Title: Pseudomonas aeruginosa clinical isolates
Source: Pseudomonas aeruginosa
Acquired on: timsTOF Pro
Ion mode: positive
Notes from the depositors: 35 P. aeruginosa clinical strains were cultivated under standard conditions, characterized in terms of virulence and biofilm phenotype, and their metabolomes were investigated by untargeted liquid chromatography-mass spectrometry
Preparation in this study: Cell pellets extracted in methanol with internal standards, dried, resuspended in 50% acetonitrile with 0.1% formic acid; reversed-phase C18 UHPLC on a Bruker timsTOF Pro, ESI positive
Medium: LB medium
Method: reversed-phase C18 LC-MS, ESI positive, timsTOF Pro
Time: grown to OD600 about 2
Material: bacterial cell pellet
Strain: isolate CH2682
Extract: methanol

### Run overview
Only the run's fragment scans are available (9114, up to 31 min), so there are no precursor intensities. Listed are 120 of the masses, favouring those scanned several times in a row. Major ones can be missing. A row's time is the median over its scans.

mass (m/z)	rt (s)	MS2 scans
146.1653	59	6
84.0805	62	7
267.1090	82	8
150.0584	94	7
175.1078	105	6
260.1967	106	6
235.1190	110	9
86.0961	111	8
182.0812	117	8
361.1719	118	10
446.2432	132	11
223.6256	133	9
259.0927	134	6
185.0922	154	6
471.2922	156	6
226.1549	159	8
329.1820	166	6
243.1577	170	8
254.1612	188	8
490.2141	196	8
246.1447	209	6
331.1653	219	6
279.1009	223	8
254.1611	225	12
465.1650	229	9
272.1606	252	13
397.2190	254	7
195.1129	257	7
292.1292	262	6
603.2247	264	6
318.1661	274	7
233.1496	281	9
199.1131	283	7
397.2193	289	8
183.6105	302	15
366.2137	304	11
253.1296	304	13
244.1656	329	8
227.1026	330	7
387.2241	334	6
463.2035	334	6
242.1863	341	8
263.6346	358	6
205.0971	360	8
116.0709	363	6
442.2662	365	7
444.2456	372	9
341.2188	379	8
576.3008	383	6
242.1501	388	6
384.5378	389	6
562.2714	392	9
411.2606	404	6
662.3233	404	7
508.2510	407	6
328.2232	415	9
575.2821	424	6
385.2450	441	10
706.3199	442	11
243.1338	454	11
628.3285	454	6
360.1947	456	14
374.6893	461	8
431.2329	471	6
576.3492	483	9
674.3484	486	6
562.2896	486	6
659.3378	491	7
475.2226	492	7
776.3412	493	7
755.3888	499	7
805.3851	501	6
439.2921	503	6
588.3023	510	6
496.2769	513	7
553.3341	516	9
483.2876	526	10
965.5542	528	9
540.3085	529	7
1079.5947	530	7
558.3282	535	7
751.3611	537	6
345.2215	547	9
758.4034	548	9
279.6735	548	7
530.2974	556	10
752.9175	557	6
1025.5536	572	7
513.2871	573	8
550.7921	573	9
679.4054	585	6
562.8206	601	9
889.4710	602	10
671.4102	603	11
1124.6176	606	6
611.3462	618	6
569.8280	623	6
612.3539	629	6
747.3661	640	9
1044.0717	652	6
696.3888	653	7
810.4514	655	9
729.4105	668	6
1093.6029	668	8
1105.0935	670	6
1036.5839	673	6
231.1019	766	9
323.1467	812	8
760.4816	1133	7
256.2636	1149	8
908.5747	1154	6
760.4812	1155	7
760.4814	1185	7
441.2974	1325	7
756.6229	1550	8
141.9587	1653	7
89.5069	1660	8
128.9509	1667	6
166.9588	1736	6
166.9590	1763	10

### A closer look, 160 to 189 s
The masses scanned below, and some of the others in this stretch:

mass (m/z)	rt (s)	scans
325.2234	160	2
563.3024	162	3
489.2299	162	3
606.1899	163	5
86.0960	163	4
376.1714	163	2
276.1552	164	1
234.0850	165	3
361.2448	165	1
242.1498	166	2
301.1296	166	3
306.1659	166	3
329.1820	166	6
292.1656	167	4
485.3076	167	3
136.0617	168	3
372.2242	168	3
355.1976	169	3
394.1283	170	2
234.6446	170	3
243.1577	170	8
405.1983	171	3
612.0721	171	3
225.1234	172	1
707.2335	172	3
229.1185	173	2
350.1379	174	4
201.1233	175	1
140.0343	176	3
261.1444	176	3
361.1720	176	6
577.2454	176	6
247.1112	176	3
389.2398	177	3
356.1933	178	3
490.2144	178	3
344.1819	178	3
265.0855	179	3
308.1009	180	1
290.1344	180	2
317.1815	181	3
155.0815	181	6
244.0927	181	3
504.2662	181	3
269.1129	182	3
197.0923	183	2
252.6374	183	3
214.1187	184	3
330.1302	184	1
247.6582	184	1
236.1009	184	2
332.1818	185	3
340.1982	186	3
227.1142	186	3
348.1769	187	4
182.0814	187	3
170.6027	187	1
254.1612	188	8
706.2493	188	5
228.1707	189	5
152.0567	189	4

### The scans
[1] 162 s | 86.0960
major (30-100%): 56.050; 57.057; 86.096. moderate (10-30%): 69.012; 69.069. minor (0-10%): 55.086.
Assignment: C5H12N+; most likely C5H11N as [M+H]+. No structure assigned. (p = 0.74).
Peak assignments: 56.050 C3H6N+ (loss of C2H6); 69.069 C5H9+ (loss of NH3); 86.096 precursor

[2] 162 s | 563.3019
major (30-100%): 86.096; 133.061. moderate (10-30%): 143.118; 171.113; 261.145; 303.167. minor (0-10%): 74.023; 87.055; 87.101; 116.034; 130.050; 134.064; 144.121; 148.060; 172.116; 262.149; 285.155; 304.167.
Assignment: Low-mass fragments fit 171.113 C8H15N2O2+, 143.118 C7H15N2O+, 86.096 C5H12N+. Often a marker: 86.096 (leucine or isoleucine immonium); isomers are possible. Formula: undetermined. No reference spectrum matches.

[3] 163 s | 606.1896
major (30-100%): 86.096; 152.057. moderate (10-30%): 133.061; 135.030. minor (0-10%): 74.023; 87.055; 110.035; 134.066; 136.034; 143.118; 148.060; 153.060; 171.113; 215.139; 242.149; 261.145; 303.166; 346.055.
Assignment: Low-mass fragments fit 171.113 C8H15N2O2+, 135.030 C5H3N4O+, 86.096 C5H12N+. Often a marker: 86.096 (leucine or isoleucine immonium); isomers are possible. Formula: undetermined. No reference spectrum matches.

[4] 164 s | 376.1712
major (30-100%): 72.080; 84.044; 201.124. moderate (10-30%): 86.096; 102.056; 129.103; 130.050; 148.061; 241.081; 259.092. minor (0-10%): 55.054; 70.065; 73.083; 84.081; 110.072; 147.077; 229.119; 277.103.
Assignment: C15H26N3O8+; most likely C15H25N3O8 as [M+H]+. No structure assigned. (p = 0.95).
Peak assignments: 55.054 C4H7+; 70.065 C4H8N+; 72.080 C4H10N+; 84.044 C4H6NO+; 84.081 C5H10N+; 86.096 C5H12N+; 102.056 C4H8NO2+; 110.072 C5H8N3+; 129.103 C6H13N2O+; 130.050 C5H8NO3+; 147.077 C5H11N2O3+; 148.061 C5H10NO4+; 201.124 C9H17N2O3+; 229.119 C10H17N2O4+; 241.081 C10H13N2O5+; 259.092 C10H15N2O6+; 277.103 C10H17N2O7+ (loss of C5H9NO)

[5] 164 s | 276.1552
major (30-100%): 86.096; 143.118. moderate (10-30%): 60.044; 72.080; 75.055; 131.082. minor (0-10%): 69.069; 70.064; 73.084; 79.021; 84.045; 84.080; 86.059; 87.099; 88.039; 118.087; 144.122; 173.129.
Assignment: C11H22N3O5+; most likely C11H21N3O5 as [M+H]+. No structure assigned. (p = 0.94). Likely class: Polypeptides.
Peak assignments: 60.044 C2H6NO+; 70.064 C4H8N+; 72.080 C4H10N+; 75.055 C2H7N2O+; 84.045 C4H6NO+; 86.059 C4H8NO+; 86.096 C5H12N+; 118.087 C5H12NO2+; 131.082 C5H11N2O2+; 143.118 C7H15N2O+; 173.129 C8H17N2O2+
Chance of each structure for C11H21N3O5 [M+H]+: Gly-Leu-Ser, CC(C)CC(NC(=O)CN)C(=O)NC(CO)C(=O)O, p=15%; something else, p=85%

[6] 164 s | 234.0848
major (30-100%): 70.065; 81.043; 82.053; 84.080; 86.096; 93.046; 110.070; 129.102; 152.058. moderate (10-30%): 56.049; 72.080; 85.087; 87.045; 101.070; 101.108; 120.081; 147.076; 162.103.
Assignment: C9H13N3NaO3+; most likely C9H13N3O3 as [M+Na]+. No structure assigned. (p = 0.91). Likely class: Carboxylic acids and derivatives. Another ion of the same compound would help confirm this.
Peak assignments: 56.049 C3H6N+; 70.065 C4H8N+; 81.043 C2H6N2Na+; 84.080 C5H10N+; 86.096 C5H12N+; 87.045 C4H7O2+; 120.081 C8H10N+; 129.102 C6H13N2O+; 147.076 C5H11N2O3+ (loss of C4H2NNa); 152.058 C7H8N2O2+•

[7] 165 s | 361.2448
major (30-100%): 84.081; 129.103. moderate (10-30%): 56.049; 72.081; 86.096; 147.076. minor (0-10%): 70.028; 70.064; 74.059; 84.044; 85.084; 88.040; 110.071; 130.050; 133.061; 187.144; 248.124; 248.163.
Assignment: C16H33N4O5+; most likely C16H32N4O5 as [M+H]+. No structure assigned. (p = 0.94).
Peak assignments: 56.049 C3H6N+; 70.064 C4H8N+; 72.081 C4H10N+; 74.059 C3H8NO+; 84.044 C4H6NO+; 84.081 C5H10N+; 86.096 C5H12N+; 88.040 C3H6NO2+; 110.071 C5H8N3+; 129.103 C6H13N2O+; 130.050 C5H8NO3+; 133.061 C4H9N2O3+; 147.076 C5H11N2O3+; 187.144 C9H19N2O2+; 248.124 C9H18N3O5+
Chance of each structure for C16H32N4O5 [M+H]+: Thr-Lys-Leu, CC(C)CC(NC(=O)C(CCCCN)NC(=O)C(N)C(C)O)C(=O)O, p=27%; Thr-Lys-Ile, CCC(C)C(NC(=O)C(CCCCN)NC(=O)C(N)C(C)O)C(=O)O, p=5%; something else, p=68%

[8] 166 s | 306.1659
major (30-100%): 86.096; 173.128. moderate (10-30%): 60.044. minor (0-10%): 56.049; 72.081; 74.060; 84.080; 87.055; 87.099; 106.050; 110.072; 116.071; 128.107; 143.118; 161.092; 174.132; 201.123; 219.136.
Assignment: C12H24N3O6+; most likely C12H23N3O6 as [M+H]+. No structure assigned. (p = 0.97).
Peak assignments: 60.044 C2H6NO+; 72.081 C4H10N+; 74.060 C3H8NO+; 86.096 C5H12N+; 87.055 C3H7N2O+; 116.071 C5H10NO2+; 128.107 C7H14NO+; 161.092 C6H13N2O3+; 173.128 C8H17N2O2+; 201.123 C9H17N2O3+
Chance of each structure for C12H23N3O6 [M+H]+: Ser-Leu-Ser, CC(C)CC(NC(=O)C(N)CO)C(=O)NC(CO)C(=O)O, p=16%; Ser-Ile-Ser, CCC(C)C(NC(=O)C(N)CO)C(=O)NC(CO)C(=O)O, p=4%; something else, p=80%

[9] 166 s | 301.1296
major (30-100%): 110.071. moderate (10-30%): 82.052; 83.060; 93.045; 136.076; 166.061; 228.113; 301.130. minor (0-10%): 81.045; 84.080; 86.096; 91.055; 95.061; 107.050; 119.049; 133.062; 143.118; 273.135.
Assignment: C15H17N4O3+; most likely C15H16N4O3 as [M+H]+. No structure assigned. (p = 0.90). Likely class: Carboxylic acids and derivatives.
Peak assignments: 81.045 C4H5N2+; 83.060 C4H7N2+; 84.080 C5H10N+; 86.096 C5H12N+; 91.055 C7H7+; 93.045 C5H5N2+; 95.061 C5H7N2+; 107.050 C7H7O+; 110.071 C5H8N3+; 119.049 C8H7O+; 133.062 C4H9N2O3+; 136.076 C8H10NO+; 166.061 C7H8N3O2+; 228.113 C13H14N3O+ (loss of C2H3NO2); 273.135 C14H17N4O2+ (loss of CO); 301.130 precursor
Chance of each structure: O=C1NC(Cc2cnc[nH]2)C(=O)NC1Cc1ccc(O)cc1 as [M+H]+ (in silico), p=19%; YH dipeptide, NC(Cc1ccc(O)cc1)C(=O)NC(Cc1cnc[nH]1)C(=O)O as [M+H-H2O]+, p=5%; something else, p=76%

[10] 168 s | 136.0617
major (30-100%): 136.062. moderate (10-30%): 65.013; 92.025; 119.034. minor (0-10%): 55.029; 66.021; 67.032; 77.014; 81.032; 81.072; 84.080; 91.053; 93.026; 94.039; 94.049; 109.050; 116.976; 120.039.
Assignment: Composition C5H6N5+; not identified further. A better scan would help confirm this.

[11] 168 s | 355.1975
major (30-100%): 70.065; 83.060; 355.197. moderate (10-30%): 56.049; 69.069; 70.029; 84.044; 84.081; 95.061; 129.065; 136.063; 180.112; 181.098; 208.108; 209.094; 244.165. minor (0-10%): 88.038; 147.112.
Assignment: C16H27N4O5+; most likely C16H26N4O5 as [M+H]+. No structure assigned. (p = 0.85).
Peak assignments: 56.049 C3H6N+; 69.069 C5H9+; 70.029 C3H4NO+; 70.065 C4H8N+; 83.060 C4H7N2+; 84.044 C4H6NO+; 84.081 C5H10N+; 95.061 C5H7N2+; 129.065 C5H9N2O2+; 136.063 C7H8N2O+•; 180.112 C9H14N3O+; 181.098 C9H13N2O2+; 208.108 C10H14N3O2+; 209.094 C13H11N3+•; 355.197 precursor
Chance of each structure for C16H26N4O5 [M+H]+: PyroGlu-Pro-Lys, NCCCCC(NC(=O)C1CCCN1C(=O)C1CCC(=O)N1)C(=O)O, p=22%; NCCCCC(NC(=O)C1CCC(=O)N1)C(=O)N1CCCC1C(=O)O (in silico), p=6%; something else, p=72%

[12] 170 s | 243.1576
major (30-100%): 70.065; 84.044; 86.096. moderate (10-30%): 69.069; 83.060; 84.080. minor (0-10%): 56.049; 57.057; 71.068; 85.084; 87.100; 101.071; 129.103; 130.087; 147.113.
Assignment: Low-mass fragments fit 86.096 C5H12N+, 84.080 C5H10N+, 83.060 C4H7N2+, 70.065 C4H8N+, 69.069 C5H9+, 56.049 C3H6N+. Often a marker: 86.096 (leucine or isoleucine immonium), 84.080 (lysine or pipecolate immonium), 70.065 (proline immonium); isomers are possible. Formula: undetermined. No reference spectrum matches.

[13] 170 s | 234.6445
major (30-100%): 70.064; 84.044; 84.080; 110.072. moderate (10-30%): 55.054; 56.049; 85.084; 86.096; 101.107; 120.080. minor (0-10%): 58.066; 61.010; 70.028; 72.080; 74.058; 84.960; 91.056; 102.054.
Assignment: Formula: undetermined. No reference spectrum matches.

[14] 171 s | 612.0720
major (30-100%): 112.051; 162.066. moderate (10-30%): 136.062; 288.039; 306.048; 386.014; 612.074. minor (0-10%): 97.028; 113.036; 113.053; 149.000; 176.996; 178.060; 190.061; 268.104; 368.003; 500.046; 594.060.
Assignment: C18H24N5O15P2+; most likely C18H23N5O15P2 as [M+H]+. No structure assigned. (p = 0.93). Likely class: Pyrimidine nucleotides.
Peak assignments: 97.028 C5H5O2+; 112.051 C4H6N3O+; 136.062 C5H6N5+; 162.066 C8H8N3O+; 288.039 C9H11N3O6P+; 612.074 precursor
Chance of each structure for C18H23N5O15P2 [M+H]+: Nc1ccn(C2OC3COP(=O)(O)OC4C(COP(=O)(O)OC3C2O)OC(n2ccc(=O)[nH]c2=O)C4O)c(=O)n1, p=11%; Nc1ccn(C2OC(COP(=O)(O)OC3C(CO)OC(n4ccc(=O)[nH]c4=O)C3O)C3OP(=O)(O)OC32)c(=O)n1 (in silico), p=6%; something else, p=83%

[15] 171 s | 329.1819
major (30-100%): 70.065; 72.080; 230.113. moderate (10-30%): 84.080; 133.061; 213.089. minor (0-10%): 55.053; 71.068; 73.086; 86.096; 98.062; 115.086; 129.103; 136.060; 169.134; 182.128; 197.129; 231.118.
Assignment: Tentatively Val-Pro-Asn, CC(C)C(N)C(=O)N1CCCC1C(=O)NC(CC(N)=O)C(=O)O or a related isomer (C14H24N4O5, [M+H]+). (p = 0.51).
Peak assignments: 70.065 C4H8N+; 72.080 C4H10N+; 84.080 C5H10N+; 86.096 C5H12N+; 133.061 C4H9N2O3+; 169.134 C9H17N2O+; 197.129 C10H17N2O2+; 230.113 C9H16N3O4+ (loss of C5H9NO)

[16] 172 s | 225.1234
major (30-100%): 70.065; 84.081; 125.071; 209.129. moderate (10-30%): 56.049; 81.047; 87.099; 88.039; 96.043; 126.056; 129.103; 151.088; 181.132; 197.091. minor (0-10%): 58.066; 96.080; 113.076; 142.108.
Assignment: Best ion formula, uncertain: C11H17N2O3+. (p = 0.85).
Peak assignments: 56.049 C3H6N+; 58.066 C3H8N+; 70.065 C4H8N+; 84.081 C5H10N+; 88.039 C3H6NO2+; 96.080 C6H10N+; 125.071 C6H9N2O+; 126.056 C6H8NO2+ (loss of C5H9NO); 129.103 C6H13N2O+ (loss of C5H4O2)

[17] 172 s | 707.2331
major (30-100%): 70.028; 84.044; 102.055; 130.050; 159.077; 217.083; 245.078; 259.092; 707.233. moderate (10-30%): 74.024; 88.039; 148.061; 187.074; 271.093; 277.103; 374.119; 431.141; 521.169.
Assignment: Low-mass fragments fit 159.077 C6H11N2O3+, 148.061 C5H10NO4+, 130.050 C5H8NO3+, 102.055 C4H8NO2+, 88.039 C3H6NO2+, 74.024 C2H4NO2+. Candidate ion formulas, none certain: C38H35N4O10+, score 0.16. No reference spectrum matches.

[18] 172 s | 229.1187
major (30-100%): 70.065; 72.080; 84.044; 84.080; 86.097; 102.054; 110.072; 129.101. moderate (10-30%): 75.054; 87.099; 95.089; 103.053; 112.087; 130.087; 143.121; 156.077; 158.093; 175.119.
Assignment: Best ion formula, uncertain: C10H17N2O4+. (p = 0.58). Likely class: Carboxylic acids and derivatives.
Peak assignments: 70.065 C4H8N+; 72.080 C4H10N+; 84.044 C4H6NO+; 84.080 C5H10N+; 86.097 C5H12N+; 130.087 C6H12NO2+ (loss of C4H5NO2)

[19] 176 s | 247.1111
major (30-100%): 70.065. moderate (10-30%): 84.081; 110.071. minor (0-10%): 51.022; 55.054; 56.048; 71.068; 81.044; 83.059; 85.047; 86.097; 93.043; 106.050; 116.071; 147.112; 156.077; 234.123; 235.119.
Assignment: Tentatively Prolyl-Methionine, CSCCC(NC(=O)C1CCCN1)C(=O)O or a related isomer (C10H18N2O3S, [M+H]+). (p = 0.64). Likely class: Carboxylic acids and derivatives.
Peak assignments: 70.065 C4H8N+; 84.081 C5H10N+; 86.097 C5H12N+; 116.071 C5H10NO2+

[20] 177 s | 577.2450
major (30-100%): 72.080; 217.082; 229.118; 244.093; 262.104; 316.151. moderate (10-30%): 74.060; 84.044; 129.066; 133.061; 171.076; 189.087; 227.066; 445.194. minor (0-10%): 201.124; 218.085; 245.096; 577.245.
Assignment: C22H37N6O12+; most likely C22H36N6O12 as [M+H]+. No structure assigned. (p = 0.90).
Peak assignments: 72.080 C4H10N+; 74.060 C3H8NO+; 84.044 C4H6NO+; 129.066 C5H9N2O2+; 133.061 C4H9N2O3+; 171.076 C7H11N2O3+; 189.087 C7H13N2O4+; 201.124 C9H17N2O3+; 217.082 C8H13N2O5+; 227.066 C9H11N2O5+; 229.118 C10H17N2O4+; 244.093 C9H14N3O5+; 262.104 C9H16N3O6+; 316.151 C13H22N3O6+; 445.194 C18H29N4O9+; 577.245 precursor
Chance of each structure for C22H36N6O12 [M+H]+: CC(C)C(NC(=O)C(CC(=O)O)NC(=O)C(N)C(C)O)C(=O)NC(CCC(=O)O)C(=O)NC(CC(N)=O)C(=O)O (in silico), p=10%; something else, p=90%

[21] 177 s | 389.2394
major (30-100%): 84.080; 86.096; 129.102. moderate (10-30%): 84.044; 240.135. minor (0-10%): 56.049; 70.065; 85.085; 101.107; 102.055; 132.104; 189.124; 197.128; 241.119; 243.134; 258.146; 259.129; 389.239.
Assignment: C17H33N4O6+; most likely C17H32N4O6 as [M+H]+. No structure assigned. (p = 0.96).
Peak assignments: 56.049 C3H6N+; 84.044 C4H6NO+; 84.080 C5H10N+; 86.096 C5H12N+; 101.107 C5H13N2+; 102.055 C4H8NO2+; 129.102 C6H13N2O+; 189.124 C8H17N2O3+; 240.135 C11H18N3O3+; 243.134 C11H19N2O4+; 258.146 C11H20N3O4+; 389.239 precursor
Chance of each structure for C17H32N4O6 [M+H]+: Lys-Glu-Ile, CCC(C)C(NC(=O)C(CCC(=O)O)NC(=O)C(N)CCCCN)C(=O)O, p=8%; Lys-Glu-Leu, CC(C)CC(NC(=O)C(CCC(=O)O)NC(=O)C(N)CCCCN)C(=O)O, p=8%; something else, p=84%

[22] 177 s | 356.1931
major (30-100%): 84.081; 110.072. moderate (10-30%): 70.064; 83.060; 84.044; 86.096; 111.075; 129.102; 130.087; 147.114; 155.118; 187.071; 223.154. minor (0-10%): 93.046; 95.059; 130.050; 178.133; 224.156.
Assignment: Tentatively CC(C)CC(NC(=O)C(N)CO)C(=O)NC(Cc1cnc[nH]1)C(=O)O or a related isomer (C15H25N5O5, [M+H]+). (p = 0.50). Likely class: Polypeptides.
Peak assignments: 83.060 C4H7N2+; 84.044 C4H6NO+; 84.081 C5H10N+; 86.096 C5H12N+; 93.046 C5H5N2+; 110.072 C5H8N3+; 129.102 C6H13N2O+; 130.050 C5H8NO3+; 130.087 C6H12NO2+; 155.118 C8H15N2O+; 187.071 C7H11N2O4+; 223.154 C10H23O5+

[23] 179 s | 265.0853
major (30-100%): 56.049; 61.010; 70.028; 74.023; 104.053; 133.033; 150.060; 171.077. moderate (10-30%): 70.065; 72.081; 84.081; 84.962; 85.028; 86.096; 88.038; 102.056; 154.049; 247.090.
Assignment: [M+H]+ of C9H16N2O5S; best candidate, uncertain: CSCCC(NC(=O)CC(N)C(=O)O)C(=O)O. (p = 0.66).
Peak assignments: 56.049 C3H6N+; 61.010 C2H5S+; 70.028 C3H4NO+; 70.065 C4H8N+; 72.081 C4H10N+; 74.023 C2H4NO2+; 84.081 C5H10N+; 85.028 C4H5O2+; 86.096 C5H12N+; 102.056 C4H8NO2+; 104.053 C4H10NS+; 133.033 C5H9O2S+; 171.077 C7H11N2O3+ (loss of C2H6O2S)
Chance of each structure for C9H16N2O5S [M+H]+: CSCCC(NC(=O)CC(N)C(=O)O)C(=O)O, p=66%; Asp-Met, CSCCC(NC(=O)C(N)CC(=O)O)C(=O)O, p=4%; something else, p=30%

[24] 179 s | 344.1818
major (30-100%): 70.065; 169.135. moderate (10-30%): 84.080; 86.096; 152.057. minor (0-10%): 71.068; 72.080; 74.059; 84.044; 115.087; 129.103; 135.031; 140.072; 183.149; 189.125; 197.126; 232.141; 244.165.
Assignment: Tentatively Pro-Val-Glu, CC(C)C(NC(=O)C1CCCN1)C(=O)NC(CCC(=O)O)C(=O)O or a related isomer (C15H25N3O6, [M+H]+). A better scan would help confirm this. (p = 0.51).
Peak assignments: 70.065 C4H8N+; 72.080 C4H10N+; 74.059 C3H8NO+; 84.044 C4H6NO+; 84.080 C5H10N+; 86.096 C5H12N+; 115.087 C5H11N2O+; 129.103 C6H13N2O+; 140.072 C7H10NO2+; 183.149 C10H19N2O+; 244.165 C11H22N3O3+
Chance of each structure for C15H25N3O6 [M+H]+: Pro-Val-Glu, CC(C)C(NC(=O)C1CCCN1)C(=O)NC(CCC(=O)O)C(=O)O, p=19%; something else, p=81%

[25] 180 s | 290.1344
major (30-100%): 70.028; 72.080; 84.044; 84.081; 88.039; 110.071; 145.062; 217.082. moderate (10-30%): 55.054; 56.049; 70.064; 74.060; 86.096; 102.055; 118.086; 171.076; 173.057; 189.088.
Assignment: C11H20N3O6+; most likely C11H19N3O6 as [M+H]+. No structure assigned. (p = 0.98).
Peak assignments: 55.054 C4H7+; 56.049 C3H6N+; 70.028 C3H4NO+; 70.064 C4H8N+; 72.080 C4H10N+; 74.060 C3H8NO+; 84.044 C4H6NO+; 84.081 C5H10N+; 86.096 C5H12N+; 88.039 C3H6NO2+; 102.055 C4H8NO2+; 110.071 C5H8N3+; 118.086 C5H12NO2+; 145.062 C5H9N2O3+; 171.076 C7H11N2O3+; 173.057 C6H9N2O4+; 217.082 C8H13N2O5+ (loss of C3H7NO)

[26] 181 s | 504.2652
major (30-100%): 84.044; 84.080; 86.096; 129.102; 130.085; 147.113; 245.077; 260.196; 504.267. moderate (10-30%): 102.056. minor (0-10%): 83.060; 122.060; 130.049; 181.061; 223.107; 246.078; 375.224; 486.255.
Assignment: C21H38N5O9+; most likely C21H37N5O9 as [M+H]+. No structure assigned. (p = 0.97). Likely class: Polypeptides.
Peak assignments: 83.060 C4H7N2+; 84.044 C4H6NO+; 84.080 C5H10N+; 86.096 C5H12N+; 102.056 C4H8NO2+; 122.060 C7H8NO+; 129.102 C6H13N2O+; 130.049 C5H8NO3+; 147.113 C6H15N2O2+; 181.061 C8H9N2O3+; 245.077 C9H13N2O6+; 375.224 C16H31N4O6+; 486.255 C21H36N5O8+ (loss of H2O); 504.267 precursor
Chance of each structure for C21H37N5O9 [M+H]+: CCC(C)C(NC(=O)C(CC(=O)O)NC(=O)C(N)CCC(=O)O)C(=O)NC(CCCCN)C(=O)O (in silico), p=15%; something else, p=85%

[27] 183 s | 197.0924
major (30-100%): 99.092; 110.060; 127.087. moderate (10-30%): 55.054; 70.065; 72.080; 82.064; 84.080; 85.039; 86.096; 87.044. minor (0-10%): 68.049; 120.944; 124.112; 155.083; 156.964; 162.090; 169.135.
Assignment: Composition C9H13N2O3+; not identified further. (p = 1.00).
Peak assignments: 55.054 C4H7+; 68.049 C4H6N+; 70.065 C4H8N+; 85.039 C3H5N2O+; 87.044 C4H7O2+; 99.092 C5H11N2+ (loss of C4H2O3); 110.060 C6H8NO+ (loss of C3H5NO2); 127.087 C6H11N2O+ (loss of C3H2O2)

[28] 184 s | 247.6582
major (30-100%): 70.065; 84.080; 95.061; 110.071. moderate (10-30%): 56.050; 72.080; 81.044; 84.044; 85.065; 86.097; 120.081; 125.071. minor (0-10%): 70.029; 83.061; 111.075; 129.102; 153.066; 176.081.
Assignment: Formula: undetermined. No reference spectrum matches.

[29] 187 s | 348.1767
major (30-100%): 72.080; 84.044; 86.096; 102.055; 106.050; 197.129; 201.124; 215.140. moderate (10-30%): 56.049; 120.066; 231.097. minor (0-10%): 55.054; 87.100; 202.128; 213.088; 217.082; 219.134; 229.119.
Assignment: Tentatively Glu-Leu-Ser, CC(C)CC(NC(=O)C(N)CCC(=O)O)C(=O)NC(CO)C(=O)O or a related isomer (C14H25N3O7, [M+H]+). (p = 0.50). Likely class: Polypeptides.
Peak assignments: 55.054 C4H7+; 56.049 C3H6N+; 72.080 C4H10N+; 84.044 C4H6NO+; 86.096 C5H12N+; 102.055 C4H8NO2+; 106.050 C3H8NO3+; 120.066 C4H10NO3+; 197.129 C10H17N2O2+; 201.124 C9H17N2O3+; 213.088 C9H13N2O4+; 215.140 C10H19N2O3+; 217.082 C8H13N2O5+; 219.134 C9H19N2O4+; 229.119 C10H17N2O4+; 231.097 C9H15N2O5+
Chance of each structure for C14H25N3O7 [M+H]+: Glu-Leu-Ser, CC(C)CC(NC(=O)C(N)CCC(=O)O)C(=O)NC(CO)C(=O)O, p=4%; Leu-Glu-Ser, CC(C)CC(N)C(=O)NC(CCC(=O)O)C(=O)NC(CO)C(=O)O, p=4%; Ile-Glu-Ser, CCC(C)C(N)C(=O)NC(CCC(=O)O)C(=O)NC(CO)C(=O)O, p=4%; something else, p=88%

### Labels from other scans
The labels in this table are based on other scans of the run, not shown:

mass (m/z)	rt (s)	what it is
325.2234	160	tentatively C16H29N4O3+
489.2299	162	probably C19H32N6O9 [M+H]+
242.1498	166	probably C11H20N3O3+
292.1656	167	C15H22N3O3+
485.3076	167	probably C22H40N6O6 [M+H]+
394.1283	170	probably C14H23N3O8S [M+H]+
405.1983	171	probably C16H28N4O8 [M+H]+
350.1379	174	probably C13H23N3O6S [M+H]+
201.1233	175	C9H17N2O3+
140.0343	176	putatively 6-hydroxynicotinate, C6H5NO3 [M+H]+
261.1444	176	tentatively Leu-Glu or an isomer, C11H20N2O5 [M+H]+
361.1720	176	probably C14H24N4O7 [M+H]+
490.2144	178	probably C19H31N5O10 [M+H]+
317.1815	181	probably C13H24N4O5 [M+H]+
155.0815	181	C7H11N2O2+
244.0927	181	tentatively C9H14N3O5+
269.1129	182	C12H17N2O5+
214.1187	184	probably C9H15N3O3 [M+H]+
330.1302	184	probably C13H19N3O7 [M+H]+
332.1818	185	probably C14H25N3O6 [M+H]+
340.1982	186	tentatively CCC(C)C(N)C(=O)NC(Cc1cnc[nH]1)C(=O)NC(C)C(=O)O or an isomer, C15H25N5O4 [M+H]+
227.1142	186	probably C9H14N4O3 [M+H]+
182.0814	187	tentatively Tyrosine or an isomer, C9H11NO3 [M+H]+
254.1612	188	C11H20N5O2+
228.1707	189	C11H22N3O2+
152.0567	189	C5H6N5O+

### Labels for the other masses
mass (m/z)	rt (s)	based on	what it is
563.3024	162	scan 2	unlabelled
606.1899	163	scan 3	unlabelled
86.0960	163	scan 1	probably C5H11N [M+H]+
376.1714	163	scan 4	probably C15H25N3O8 [M+H]+
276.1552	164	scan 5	probably C11H21N3O5 [M+H]+
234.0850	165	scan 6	probably C9H13N3O3 [M+Na]+
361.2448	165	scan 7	probably C16H32N4O5 [M+H]+
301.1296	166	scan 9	probably C15H16N4O3 [M+H]+
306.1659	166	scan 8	probably C12H23N3O6 [M+H]+
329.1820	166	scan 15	tentatively Val-Pro-Asn or an isomer, C14H24N4O5 [M+H]+
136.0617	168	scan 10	probably C5H6N5+
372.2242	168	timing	probably [M+NH4]+ of the molecule that gives 355.1976 (C16H26N4O5)
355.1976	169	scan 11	probably C16H26N4O5 [M+H]+
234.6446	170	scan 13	unlabelled
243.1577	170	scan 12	unlabelled
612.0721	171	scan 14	probably C18H23N5O15P2 [M+H]+
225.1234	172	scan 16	tentatively C11H17N2O3+
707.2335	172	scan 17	unlabelled
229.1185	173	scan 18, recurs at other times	tentatively C10H17N2O4+ (perhaps background, or a peak's tail)
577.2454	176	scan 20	probably C22H36N6O12 [M+H]+
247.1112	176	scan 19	tentatively Prolyl-Methionine or an isomer, C10H18N2O3S [M+H]+
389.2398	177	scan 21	probably C17H32N4O6 [M+H]+
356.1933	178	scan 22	tentatively CC(C)CC(NC(=O)C(N)CO)C(=O)NC(Cc1cnc[nH]1)C(=O)O or an isomer, C15H25N5O5 [M+H]+
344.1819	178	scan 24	tentatively Pro-Val-Glu or an isomer, C15H25N3O6 [M+H]+
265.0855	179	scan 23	tentatively CSCCC(NC(=O)CC(N)C(=O)O)C(=O)O, C9H16N2O5S [M+H]+
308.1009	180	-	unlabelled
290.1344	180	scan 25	probably C11H19N3O6 [M+H]+
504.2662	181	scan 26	probably C21H37N5O9 [M+H]+
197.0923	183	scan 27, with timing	probably [M+H-NH3]+ of the molecule that gives 214.1187 (C9H15N3O3)
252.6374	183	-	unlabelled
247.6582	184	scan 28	unlabelled
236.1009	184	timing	probably [M+Na]+ of the molecule that gives 214.1187 (C9H15N3O3)
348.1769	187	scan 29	tentatively Glu-Leu-Ser or an isomer, C14H25N3O7 [M+H]+
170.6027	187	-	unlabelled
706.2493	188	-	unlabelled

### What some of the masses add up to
- At 169 s, 2 masses probably come from one molecule, C16H26N4O5: 355.1976 [M+H]+ and 372.2242 [M+NH4]+.
- At 184 s, 3 masses probably come from one molecule, C9H15N3O3: 214.1187 [M+H]+, 236.1009 [M+Na]+ and 197.0923 [M+H-NH3]+.